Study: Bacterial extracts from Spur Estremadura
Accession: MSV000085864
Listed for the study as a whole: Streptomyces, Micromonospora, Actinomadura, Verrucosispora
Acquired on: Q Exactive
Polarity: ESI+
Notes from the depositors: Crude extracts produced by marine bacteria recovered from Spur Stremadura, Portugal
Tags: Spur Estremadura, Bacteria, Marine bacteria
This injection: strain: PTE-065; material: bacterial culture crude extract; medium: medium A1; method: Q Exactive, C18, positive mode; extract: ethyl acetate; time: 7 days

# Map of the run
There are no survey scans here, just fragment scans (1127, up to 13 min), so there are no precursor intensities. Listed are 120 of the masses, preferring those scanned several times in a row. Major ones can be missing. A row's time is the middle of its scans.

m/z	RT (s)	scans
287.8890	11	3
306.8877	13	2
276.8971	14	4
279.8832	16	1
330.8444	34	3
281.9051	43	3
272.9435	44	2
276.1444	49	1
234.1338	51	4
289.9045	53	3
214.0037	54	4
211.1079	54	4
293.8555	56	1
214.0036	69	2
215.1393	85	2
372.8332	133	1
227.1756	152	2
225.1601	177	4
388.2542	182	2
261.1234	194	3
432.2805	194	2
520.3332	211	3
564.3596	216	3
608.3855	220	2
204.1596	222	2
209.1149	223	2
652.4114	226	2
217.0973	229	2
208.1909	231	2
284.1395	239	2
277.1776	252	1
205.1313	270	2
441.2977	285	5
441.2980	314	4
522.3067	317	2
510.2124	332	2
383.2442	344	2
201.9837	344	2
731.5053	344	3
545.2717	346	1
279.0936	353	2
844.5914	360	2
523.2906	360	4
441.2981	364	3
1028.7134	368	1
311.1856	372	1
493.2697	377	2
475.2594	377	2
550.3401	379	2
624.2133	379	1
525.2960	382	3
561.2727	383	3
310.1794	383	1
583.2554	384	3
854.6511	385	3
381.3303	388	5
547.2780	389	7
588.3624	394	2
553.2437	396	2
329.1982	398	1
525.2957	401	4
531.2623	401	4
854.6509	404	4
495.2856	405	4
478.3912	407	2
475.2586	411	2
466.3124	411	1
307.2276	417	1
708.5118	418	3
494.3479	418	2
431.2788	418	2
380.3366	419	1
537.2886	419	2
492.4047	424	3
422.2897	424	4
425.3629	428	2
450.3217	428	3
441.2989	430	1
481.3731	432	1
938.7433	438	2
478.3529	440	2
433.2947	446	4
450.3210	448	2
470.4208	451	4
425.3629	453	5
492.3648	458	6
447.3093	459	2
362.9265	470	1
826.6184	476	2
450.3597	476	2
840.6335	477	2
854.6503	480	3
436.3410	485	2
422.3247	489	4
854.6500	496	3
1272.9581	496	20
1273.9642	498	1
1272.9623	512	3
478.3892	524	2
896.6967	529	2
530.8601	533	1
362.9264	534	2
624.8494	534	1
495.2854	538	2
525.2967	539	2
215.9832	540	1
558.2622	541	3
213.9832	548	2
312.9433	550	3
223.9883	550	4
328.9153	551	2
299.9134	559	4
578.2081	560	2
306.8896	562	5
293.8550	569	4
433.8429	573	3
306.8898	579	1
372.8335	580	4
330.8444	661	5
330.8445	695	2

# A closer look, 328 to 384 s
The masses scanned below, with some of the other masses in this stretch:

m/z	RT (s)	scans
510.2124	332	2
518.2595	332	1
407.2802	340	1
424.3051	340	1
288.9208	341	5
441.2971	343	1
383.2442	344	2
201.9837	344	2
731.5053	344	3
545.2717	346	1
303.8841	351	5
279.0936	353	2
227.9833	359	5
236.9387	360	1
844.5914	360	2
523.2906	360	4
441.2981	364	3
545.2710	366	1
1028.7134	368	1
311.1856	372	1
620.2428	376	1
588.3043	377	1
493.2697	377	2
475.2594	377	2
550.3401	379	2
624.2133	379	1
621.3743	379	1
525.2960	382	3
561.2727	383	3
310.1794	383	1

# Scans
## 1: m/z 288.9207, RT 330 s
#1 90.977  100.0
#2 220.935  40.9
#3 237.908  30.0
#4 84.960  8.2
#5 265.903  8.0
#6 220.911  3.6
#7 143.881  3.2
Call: Likely inorganic or metal-containing ion. Confidence 0.80.

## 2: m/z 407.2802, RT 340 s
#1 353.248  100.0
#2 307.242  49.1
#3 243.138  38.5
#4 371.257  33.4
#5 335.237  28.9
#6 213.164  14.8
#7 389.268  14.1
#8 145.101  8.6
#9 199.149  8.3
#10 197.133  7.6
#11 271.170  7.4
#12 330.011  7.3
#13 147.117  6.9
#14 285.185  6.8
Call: [M+H]+ of 3-alpha-7-beta-12-keto (C24H38O5); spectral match. CC(CCC(=O)O)C1CCC2C3C(O)CC4CC(O)CCC4(C)C3CC(=O)C12C.
Peaks: m/z 145.101 C11H13+; m/z 147.117 C11H15+; m/z 197.133 C15H17+; m/z 199.149 C15H19+; m/z 213.164 C16H21+; m/z 307.242 C23H31+; m/z 335.237 C24H31O+; m/z 353.248 C24H33O2+ (loss of 3 H2O); m/z 371.257 C24H35O3+ (loss of 2 H2O); m/z 389.268 C24H37O4+ (loss of H2O)

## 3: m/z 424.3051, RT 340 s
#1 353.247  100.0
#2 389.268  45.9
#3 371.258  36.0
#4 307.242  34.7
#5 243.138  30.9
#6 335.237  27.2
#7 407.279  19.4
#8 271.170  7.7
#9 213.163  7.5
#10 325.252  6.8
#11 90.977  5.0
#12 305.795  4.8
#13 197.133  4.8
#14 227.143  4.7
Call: Appears at about the same time as scan 2, and together they fit one molecule, C24H38O5, as [M+H]+ there and [M+NH4]+ here. [M+NH4]+ of C24H38O5: 3-alpha-7-beta-12-keto, CC(CCC(=O)O)C1CCC2C3C(O)CC4CC(O)CCC4(C)C3CC(=O)C12C, or an isomer much like it. Confidence 0.93.
Possible structures for C24H38O5 [M+NH4]+ (probability): 3-alpha-7-beta-12-keto, CC(CCC(=O)O)C1CCC2C3C(O)CC4CC(O)CCC4(C)C3CC(=O)C12C (0.45); other (0.55)
Peaks: m/z 197.133 C15H17+; m/z 213.163 C16H21+; m/z 227.143 C16H19O+; m/z 307.242 C23H31+; m/z 325.252 C23H33O+; m/z 335.237 C24H31O+; m/z 353.247 C24H33O2+; m/z 371.258 C24H35O3+ (loss of 2 H2O + NH3); m/z 389.268 C24H37O4+ (loss of H2O + NH3); m/z 407.279 C24H39O5+ (loss of NH3)

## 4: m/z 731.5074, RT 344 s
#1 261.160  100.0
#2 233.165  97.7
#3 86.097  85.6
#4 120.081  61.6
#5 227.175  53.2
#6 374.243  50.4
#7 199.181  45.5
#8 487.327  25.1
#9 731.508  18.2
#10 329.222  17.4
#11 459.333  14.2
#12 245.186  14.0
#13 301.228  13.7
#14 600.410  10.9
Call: C39H67N6O7+; most likely C39H66N6O7 as [M+H]+. No structure assigned. Confidence 0.98.
Peaks: m/z 86.097 C5H12N+; m/z 120.081 C8H10N+; m/z 199.181 C11H23N2O+; m/z 227.175 C12H23N2O2+; m/z 233.165 C14H21N2O+; m/z 245.186 C12H25N2O3+; m/z 261.160 C15H21N2O2+; m/z 301.228 C19H29N2O+; m/z 374.243 C21H32N3O3+; m/z 487.327 C27H43N4O4+; m/z 600.410 C33H54N5O5+; m/z 731.508 precursor

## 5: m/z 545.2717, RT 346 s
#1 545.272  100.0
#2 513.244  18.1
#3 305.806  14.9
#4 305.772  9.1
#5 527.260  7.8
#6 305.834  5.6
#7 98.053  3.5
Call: Ion formula C28H42NaO9+; adduct and structure open. Another ion of the same compound would help confirm this.

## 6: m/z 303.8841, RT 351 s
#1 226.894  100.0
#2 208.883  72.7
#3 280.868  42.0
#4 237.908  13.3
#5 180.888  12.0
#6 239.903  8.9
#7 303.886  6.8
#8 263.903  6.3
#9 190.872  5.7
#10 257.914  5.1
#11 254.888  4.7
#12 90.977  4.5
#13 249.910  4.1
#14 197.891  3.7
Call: Likely inorganic or metal-containing ion. Confidence 0.80.

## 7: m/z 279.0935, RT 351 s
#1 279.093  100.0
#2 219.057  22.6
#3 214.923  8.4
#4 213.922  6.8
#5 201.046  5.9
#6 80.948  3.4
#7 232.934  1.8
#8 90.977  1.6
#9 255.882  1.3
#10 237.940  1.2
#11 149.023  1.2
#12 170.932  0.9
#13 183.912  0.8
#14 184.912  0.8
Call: Ion formula C18H16OP+; adduct and structure open. A better scan would help confirm this.

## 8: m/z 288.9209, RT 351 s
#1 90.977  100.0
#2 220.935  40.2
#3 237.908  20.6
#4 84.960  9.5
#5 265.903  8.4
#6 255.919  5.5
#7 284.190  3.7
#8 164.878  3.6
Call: Likely inorganic or metal-containing ion. Confidence 0.80.

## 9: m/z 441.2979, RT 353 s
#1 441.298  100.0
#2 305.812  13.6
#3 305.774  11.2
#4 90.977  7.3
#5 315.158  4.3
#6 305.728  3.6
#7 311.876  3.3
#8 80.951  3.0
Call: Best ion formula, uncertain: C26H42NaO4+. A better scan would help confirm this.

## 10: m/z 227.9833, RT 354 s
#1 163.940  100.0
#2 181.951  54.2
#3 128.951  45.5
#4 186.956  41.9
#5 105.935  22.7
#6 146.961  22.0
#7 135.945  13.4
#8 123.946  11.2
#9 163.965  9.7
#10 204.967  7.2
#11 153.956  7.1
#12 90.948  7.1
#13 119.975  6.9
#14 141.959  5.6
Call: Likely inorganic or metal-containing ion. Confidence 0.80.

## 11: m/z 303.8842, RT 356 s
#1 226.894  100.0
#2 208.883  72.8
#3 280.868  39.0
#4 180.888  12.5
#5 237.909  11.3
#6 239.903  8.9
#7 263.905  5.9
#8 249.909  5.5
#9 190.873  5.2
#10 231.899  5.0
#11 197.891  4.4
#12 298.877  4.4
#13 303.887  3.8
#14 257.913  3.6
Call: Likely inorganic or metal-containing ion. Confidence 0.80.

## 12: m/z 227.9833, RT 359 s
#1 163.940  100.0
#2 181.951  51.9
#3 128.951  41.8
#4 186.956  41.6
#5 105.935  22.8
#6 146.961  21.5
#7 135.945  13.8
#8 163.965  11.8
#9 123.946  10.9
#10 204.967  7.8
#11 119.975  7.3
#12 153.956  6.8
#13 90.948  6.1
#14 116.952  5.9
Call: Likely inorganic or metal-containing ion. Confidence 0.80.

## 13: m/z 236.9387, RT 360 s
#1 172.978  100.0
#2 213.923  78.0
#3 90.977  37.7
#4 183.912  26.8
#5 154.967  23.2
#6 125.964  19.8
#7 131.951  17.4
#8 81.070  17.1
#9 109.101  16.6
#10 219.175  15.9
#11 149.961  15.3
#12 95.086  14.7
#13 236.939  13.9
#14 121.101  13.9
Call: Likely inorganic or metal-containing ion. Confidence 0.80.

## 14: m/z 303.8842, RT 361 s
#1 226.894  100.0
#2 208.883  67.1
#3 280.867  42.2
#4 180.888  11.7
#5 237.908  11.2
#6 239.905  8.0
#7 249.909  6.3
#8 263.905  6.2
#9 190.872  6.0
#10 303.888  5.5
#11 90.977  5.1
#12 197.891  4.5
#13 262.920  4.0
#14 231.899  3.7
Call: Likely inorganic or metal-containing ion. Confidence 0.80.

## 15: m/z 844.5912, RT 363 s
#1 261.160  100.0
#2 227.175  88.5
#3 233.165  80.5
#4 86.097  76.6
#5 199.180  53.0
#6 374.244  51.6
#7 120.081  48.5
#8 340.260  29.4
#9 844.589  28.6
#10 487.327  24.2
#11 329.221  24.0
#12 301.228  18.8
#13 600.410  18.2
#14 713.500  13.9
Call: C45H78N7O8+; most likely C45H77N7O8 as [M+H]+. No structure assigned. Confidence 0.96.
Possible structures for C45H77N7O8 [M+H]+ (probability): CCC(C)C(N)C(=O)NC(CC(C)C)C(=O)NC(Cc1ccccc1)C(=O)NC(CC(C)C)C(=O)NC(CC(C)C)C(=O)NC(CC(C)C)C(=O)NC(CC(C)C)C(=O)O (0.25); CC(C)CC(N)C(=O)NC(Cc1ccccc1)C(=O)NC(CC(C)C)C(=O)NC(CC(C)C)C(=O)NC(CC(C)C)C(=O)NC(CC(C)C)C(=O)NC(CC(C)C)C(=O)O (in silico) (0.04); CC(C)CC(N)C(=O)NC(CC(C)C)C(=O)NC(Cc1ccccc1)C(=O)NC(CC(C)C)C(=O)NC(CC(C)C)C(=O)NC(CC(C)C)C(=O)NC(CC(C)C)C(=O)O (in silico) (0.03); other (0.68)
Peaks: m/z 86.097 C5H12N+; m/z 120.081 C8H10N+; m/z 199.180 C11H23N2O+; m/z 227.175 C12H23N2O2+; m/z 233.165 C14H21N2O+; m/z 261.160 C15H21N2O2+; m/z 301.228 C19H29N2O+; m/z 340.260 C18H34N3O3+; m/z 374.244 C21H32N3O3+; m/z 844.589 precursor

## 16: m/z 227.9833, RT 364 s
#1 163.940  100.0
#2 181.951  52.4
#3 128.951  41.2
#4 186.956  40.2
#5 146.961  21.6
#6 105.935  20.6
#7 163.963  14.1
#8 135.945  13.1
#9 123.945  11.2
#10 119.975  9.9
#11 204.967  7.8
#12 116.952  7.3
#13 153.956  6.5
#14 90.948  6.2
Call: Likely inorganic or metal-containing ion. Confidence 0.80.

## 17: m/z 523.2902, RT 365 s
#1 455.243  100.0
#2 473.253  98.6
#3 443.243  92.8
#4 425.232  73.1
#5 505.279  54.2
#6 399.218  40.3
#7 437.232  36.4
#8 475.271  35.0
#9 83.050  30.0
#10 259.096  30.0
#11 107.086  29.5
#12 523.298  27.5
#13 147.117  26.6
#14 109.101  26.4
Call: Ion formula C28H43O9+; adduct and structure open. Confidence 0.99.
Peaks: m/z 83.050 C5H7O+; m/z 107.086 C8H11+; m/z 109.101 C8H13+; m/z 147.117 C11H15+; m/z 259.096 C15H15O4+; m/z 425.232 C26H33O5+; m/z 437.232 C27H33O5+; m/z 443.243 C26H35O6+; m/z 455.243 C27H35O6+; m/z 473.253 C27H37O7+; m/z 475.271 C27H39O7+ (loss of CH4O2); m/z 505.279 C28H41O8+ (loss of H2O)

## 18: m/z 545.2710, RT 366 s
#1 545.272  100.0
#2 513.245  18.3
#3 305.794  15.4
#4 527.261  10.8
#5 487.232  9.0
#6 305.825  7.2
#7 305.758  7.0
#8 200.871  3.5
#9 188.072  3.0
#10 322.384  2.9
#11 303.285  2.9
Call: Ion formula C28H42NaO9+; adduct and structure open. Another ion of the same compound would help confirm this.

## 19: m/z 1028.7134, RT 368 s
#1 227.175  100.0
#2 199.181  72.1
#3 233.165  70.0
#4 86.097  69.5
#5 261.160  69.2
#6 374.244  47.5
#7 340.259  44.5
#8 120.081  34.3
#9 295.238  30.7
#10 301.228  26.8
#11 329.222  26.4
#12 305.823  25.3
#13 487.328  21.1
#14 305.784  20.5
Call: By mass alone: 120.081 C8H10N+, 86.097 C5H12N+. Often a marker: 120.081 (phenylalanine immonium), 86.097 (leucine or isoleucine immonium); isomers are possible. Formula: undetermined. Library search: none.

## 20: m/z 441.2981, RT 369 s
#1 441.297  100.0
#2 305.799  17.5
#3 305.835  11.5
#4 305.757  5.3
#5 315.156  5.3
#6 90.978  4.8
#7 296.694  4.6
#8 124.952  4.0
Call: Best ion formula, uncertain: C26H42NaO4+. A better scan would help confirm this.

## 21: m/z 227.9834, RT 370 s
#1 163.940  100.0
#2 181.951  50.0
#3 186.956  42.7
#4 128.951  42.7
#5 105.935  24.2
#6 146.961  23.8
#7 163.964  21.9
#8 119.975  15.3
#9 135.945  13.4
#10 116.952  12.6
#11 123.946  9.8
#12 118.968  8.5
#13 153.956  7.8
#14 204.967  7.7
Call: Likely inorganic or metal-containing ion. Confidence 0.80.

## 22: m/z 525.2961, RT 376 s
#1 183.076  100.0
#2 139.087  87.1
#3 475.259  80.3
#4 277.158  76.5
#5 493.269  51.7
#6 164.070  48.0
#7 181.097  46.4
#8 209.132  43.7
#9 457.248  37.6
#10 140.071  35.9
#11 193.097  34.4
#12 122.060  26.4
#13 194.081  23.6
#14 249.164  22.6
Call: C30H41N2O6+; most likely C30H40N2O6 as [M+H]+. No structure assigned. Confidence 0.85.
Possible structures for C30H40N2O6 [M+H]+ (probability): Ikarugamycin epoxide, COC(C)C1C(C)CC2C3CC4C=CC(=O)C5=C(O)C(CCCNC(=O)C=CCC4C2C2OC2C31)NC5=O (0.11); COC(C)C1C(C)CC2C3CC4C=CC(=O)C56CC(CCNC(=O)C=CCC4C3C3OC3C21)C(NC5=O)O6 (0.08); COC(C)C1C(C)CC2C3CC4C=CC(=O)C5=C(O)C(CCCNC(=O)C=CCC4C3C3OC3C21)NC5=O (in silico) (0.05); other (0.76)
Peaks: m/z 122.060 C7H8NO+; m/z 139.087 C7H11N2O+; m/z 140.071 C7H10NO2+; m/z 164.070 C9H10NO2+; m/z 181.097 C9H13N2O2+; m/z 183.076 C8H11N2O3+; m/z 193.097 C10H13N2O2+; m/z 194.081 C10H12NO3+; m/z 209.132 C16H17+; m/z 249.164 C19H21+; m/z 277.158 C20H21O+; m/z 457.248 C29H33N2O3+; m/z 475.259 C29H35N2O4+; m/z 493.269 C29H37N2O5+ (loss of CH4O)

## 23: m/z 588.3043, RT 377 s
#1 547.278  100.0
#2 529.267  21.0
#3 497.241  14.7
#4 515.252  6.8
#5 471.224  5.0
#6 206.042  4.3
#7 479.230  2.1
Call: Losses from the precursor: C3H9NO2 to 497.241. Tentative formulas, best first: C28H46NO12+, score 0.15. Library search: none.

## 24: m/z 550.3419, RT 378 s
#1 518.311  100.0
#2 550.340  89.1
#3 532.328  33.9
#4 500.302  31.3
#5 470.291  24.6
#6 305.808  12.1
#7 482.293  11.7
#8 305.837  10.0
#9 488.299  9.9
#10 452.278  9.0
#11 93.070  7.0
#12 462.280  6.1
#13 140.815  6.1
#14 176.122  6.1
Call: By mass alone: 93.070 C7H9+. Formula: undetermined. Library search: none.

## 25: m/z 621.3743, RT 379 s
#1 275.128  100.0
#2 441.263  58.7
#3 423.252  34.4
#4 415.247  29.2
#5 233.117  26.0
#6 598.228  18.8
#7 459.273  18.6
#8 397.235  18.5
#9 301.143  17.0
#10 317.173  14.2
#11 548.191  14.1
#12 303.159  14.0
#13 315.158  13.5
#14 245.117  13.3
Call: Tentative formulas, best first: C29H59NaO10P+, score 0.08. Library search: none.

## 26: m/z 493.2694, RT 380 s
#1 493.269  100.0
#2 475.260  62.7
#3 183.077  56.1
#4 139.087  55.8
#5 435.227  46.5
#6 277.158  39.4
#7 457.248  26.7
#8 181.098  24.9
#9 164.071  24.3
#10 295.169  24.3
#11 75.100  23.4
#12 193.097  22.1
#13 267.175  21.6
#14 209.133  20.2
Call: Ion formula C29H37N2O5+; adduct and structure open. Confidence 1.00.
Peaks: m/z 139.087 C7H11N2O+; m/z 164.071 C9H10NO2+; m/z 181.098 C9H13N2O2+; m/z 183.077 C8H11N2O3+; m/z 193.097 C10H13N2O2+; m/z 209.133 C16H17+; m/z 267.175 C19H23O+; m/z 277.158 C20H21O+; m/z 295.169 C20H23O2+; m/z 435.227 C26H31N2O4+ (loss of C3H6O); m/z 457.248 C29H33N2O3+ (loss of 2 H2O); m/z 475.260 C29H35N2O4+ (loss of H2O); m/z 493.269 precursor

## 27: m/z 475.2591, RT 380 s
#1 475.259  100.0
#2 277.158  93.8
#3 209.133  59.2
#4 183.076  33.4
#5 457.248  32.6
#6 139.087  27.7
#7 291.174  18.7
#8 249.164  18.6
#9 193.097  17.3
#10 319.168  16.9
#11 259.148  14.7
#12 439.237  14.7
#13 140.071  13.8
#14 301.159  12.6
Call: Ion formula C29H35N2O4+; adduct and structure open. Confidence 0.99.
Peaks: m/z 139.087 C7H11N2O+; m/z 140.071 C7H10NO2+; m/z 183.076 C8H11N2O3+; m/z 193.097 C10H13N2O2+; m/z 209.133 C16H17+; m/z 249.164 C19H21+; m/z 259.148 C20H19+; m/z 277.158 C20H21O+; m/z 291.174 C21H23O+; m/z 301.159 C22H21O+; m/z 319.168 C22H23O2+; m/z 439.237 C29H31N2O2+ (loss of 2 H2O); m/z 457.248 C29H33N2O3+ (loss of H2O); m/z 475.259 precursor

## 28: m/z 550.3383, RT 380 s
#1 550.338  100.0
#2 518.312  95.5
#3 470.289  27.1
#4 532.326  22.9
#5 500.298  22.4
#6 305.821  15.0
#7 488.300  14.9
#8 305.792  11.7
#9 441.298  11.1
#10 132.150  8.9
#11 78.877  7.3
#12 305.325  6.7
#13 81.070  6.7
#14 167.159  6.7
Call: Best ion formula, uncertain: C30H48NO8+. Confidence 0.65.
Peaks: m/z 81.070 C6H9+; m/z 488.300 C28H42NO6+ (loss of C2H6O2); m/z 518.312 C29H44NO7+ (loss of CH4O); m/z 532.326 C30H46NO7+ (loss of H2O); m/z 550.338 precursor

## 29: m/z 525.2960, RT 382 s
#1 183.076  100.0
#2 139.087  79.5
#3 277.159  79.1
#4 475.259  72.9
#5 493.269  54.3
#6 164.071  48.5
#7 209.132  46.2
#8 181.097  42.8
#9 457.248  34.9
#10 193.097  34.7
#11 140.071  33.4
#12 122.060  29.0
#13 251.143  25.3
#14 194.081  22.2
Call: C30H41N2O6+; most likely C30H40N2O6 as [M+H]+. No structure assigned. Confidence 0.85.
Possible structures for C30H40N2O6 [M+H]+ (probability): Ikarugamycin epoxide, COC(C)C1C(C)CC2C3CC4C=CC(=O)C5=C(O)C(CCCNC(=O)C=CCC4C2C2OC2C31)NC5=O (0.11); COC(C)C1C(C)CC2C3CC4C=CC(=O)C56CC(CCNC(=O)C=CCC4C3C3OC3C21)C(NC5=O)O6 (0.08); COC(C)C1C(C)CC2C3CC4C=CC(=O)C5=C(O)C(CCCNC(=O)C=CCC4C3C3OC3C21)NC5=O (in silico) (0.05); other (0.76)
Peaks: m/z 122.060 C7H8NO+; m/z 139.087 C7H11N2O+; m/z 140.071 C7H10NO2+; m/z 164.071 C9H10NO2+; m/z 181.097 C9H13N2O2+; m/z 183.076 C8H11N2O3+; m/z 193.097 C10H13N2O2+; m/z 194.081 C10H12NO3+; m/z 209.132 C16H17+; m/z 251.143 C18H19O+; m/z 277.159 C20H21O+; m/z 457.248 C29H33N2O3+; m/z 475.259 C29H35N2O4+; m/z 493.269 C29H37N2O5+ (loss of CH4O)

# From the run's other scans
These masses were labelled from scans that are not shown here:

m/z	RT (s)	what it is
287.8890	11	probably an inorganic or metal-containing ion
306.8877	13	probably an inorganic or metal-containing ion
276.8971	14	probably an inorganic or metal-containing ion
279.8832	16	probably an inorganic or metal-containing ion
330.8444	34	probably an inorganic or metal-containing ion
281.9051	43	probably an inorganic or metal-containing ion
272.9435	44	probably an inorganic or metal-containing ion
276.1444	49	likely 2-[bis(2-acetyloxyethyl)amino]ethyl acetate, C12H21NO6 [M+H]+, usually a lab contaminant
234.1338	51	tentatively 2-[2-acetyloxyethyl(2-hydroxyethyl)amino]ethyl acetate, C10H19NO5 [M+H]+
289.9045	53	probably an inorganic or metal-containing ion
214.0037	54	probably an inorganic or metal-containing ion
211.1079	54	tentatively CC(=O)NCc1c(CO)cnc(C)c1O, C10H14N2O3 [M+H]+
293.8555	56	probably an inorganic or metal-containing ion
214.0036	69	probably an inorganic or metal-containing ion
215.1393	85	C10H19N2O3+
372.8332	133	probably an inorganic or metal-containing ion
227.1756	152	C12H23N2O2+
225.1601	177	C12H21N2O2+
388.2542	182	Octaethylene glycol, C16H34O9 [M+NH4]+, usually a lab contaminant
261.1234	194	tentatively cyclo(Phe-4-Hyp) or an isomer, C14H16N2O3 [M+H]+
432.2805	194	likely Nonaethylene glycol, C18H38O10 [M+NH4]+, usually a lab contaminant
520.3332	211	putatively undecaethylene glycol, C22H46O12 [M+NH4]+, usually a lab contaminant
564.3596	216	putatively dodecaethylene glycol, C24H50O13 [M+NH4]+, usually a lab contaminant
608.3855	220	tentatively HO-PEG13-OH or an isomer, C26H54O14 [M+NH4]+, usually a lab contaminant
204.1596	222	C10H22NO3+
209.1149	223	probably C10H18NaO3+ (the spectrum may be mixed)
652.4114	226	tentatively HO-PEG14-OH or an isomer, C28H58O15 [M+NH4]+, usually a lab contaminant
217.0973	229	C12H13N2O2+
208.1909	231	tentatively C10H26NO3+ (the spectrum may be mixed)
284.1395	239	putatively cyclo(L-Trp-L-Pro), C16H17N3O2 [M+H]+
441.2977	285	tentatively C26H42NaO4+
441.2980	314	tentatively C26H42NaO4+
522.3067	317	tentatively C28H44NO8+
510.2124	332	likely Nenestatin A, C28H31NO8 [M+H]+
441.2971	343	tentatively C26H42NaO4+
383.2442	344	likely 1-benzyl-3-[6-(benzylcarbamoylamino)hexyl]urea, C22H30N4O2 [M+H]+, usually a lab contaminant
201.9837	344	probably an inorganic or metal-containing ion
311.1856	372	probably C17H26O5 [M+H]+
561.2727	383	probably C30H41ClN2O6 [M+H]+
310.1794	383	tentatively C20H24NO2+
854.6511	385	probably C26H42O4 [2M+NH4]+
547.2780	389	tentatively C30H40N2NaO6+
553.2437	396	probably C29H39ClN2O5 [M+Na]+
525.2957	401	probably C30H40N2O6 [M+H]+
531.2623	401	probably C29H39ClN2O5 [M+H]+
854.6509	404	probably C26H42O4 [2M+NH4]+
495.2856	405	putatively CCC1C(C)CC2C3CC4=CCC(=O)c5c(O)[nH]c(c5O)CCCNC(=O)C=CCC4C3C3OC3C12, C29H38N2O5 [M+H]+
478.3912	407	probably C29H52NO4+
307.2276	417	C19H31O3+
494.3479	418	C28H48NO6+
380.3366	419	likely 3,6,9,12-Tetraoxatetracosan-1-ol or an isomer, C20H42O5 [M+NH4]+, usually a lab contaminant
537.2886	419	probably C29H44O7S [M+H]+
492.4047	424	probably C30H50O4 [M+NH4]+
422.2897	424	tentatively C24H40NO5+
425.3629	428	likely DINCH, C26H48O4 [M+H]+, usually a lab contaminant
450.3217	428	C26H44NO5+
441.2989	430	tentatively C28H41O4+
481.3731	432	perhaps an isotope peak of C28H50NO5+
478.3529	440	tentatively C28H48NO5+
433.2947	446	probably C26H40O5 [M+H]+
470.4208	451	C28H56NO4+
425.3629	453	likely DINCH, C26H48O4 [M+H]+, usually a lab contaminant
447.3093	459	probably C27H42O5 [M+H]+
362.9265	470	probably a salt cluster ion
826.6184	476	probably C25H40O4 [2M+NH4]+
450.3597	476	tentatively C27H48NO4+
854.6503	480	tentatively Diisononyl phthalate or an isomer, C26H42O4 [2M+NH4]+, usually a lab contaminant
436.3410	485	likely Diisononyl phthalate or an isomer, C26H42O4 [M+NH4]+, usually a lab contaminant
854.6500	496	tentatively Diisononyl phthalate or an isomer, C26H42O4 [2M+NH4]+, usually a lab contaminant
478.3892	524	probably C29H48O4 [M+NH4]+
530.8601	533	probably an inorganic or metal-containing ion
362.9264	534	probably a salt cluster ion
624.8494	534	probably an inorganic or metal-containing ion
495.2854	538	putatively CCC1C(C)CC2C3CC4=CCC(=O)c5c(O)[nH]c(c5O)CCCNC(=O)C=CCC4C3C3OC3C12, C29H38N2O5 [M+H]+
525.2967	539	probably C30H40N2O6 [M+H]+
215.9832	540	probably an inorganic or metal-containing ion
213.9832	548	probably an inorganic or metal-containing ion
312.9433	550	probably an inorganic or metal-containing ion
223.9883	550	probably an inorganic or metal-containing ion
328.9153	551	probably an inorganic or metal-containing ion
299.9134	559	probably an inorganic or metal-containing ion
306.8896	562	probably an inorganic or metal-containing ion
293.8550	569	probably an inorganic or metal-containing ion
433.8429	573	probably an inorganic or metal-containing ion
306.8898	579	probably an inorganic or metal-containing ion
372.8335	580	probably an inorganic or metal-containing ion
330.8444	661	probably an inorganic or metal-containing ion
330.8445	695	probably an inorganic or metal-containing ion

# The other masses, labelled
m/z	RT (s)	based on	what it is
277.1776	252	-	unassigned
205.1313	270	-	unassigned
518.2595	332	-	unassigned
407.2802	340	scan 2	putatively 3-alpha-7-beta-12-keto, C24H38O5 [M+H]+
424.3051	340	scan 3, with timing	probably [M+NH4]+ of the molecule that gives 407.2802 (putatively 3-alpha-7-beta-12-keto)
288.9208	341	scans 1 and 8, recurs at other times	probably an inorganic or metal-containing ion (perhaps background, or a peak's tail)
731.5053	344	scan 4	probably C39H66N6O7 [M+H]+
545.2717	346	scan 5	probably C28H42NaO9+
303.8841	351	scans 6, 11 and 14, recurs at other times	probably an inorganic or metal-containing ion (perhaps background, or a peak's tail)
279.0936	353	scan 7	probably C18H16OP+
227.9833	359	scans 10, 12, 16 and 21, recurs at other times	probably an inorganic or metal-containing ion (perhaps background, or a peak's tail)
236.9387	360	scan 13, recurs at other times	probably an inorganic or metal-containing ion (perhaps background, or a peak's tail)
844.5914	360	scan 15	probably C45H77N7O8 [M+H]+
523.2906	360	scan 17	C28H43O9+
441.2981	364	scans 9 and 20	tentatively C26H42NaO4+
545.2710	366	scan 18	probably C28H42NaO9+
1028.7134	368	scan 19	unassigned
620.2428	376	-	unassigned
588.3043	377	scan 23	unassigned
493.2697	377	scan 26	C29H37N2O5+
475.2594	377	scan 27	C29H35N2O4+
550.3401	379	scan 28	tentatively C30H48NO8+
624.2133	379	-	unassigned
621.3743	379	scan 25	unassigned
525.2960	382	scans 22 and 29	probably C30H40N2O6 [M+H]+
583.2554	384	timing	probably [M+Na]+ of the molecule that gives 561.2727 (C30H41ClN2O6)
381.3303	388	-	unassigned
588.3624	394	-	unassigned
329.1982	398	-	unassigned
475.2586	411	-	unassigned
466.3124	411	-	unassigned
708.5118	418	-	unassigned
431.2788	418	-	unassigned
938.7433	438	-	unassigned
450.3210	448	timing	probably [M+NH4]+ of the molecule that gives 433.2947 (C26H40O5)
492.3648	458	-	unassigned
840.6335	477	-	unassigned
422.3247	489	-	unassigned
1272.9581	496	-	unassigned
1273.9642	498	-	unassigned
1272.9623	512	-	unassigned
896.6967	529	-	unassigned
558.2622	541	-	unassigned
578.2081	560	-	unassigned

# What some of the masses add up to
- At 340 s, 2 masses probably come from one molecule, putatively 3-alpha-7-beta-12-keto (C24H38O5): 407.2802 [M+H]+ and 424.3051 [M+NH4]+.
- At 383 s, 2 masses probably come from one molecule, C30H41ClN2O6: 561.2727 [M+H]+ and 583.2554 [M+Na]+.
- At 446 s, 2 masses probably come from one molecule, C26H40O5: 433.2947 [M+H]+ and 450.3210 [M+NH4]+.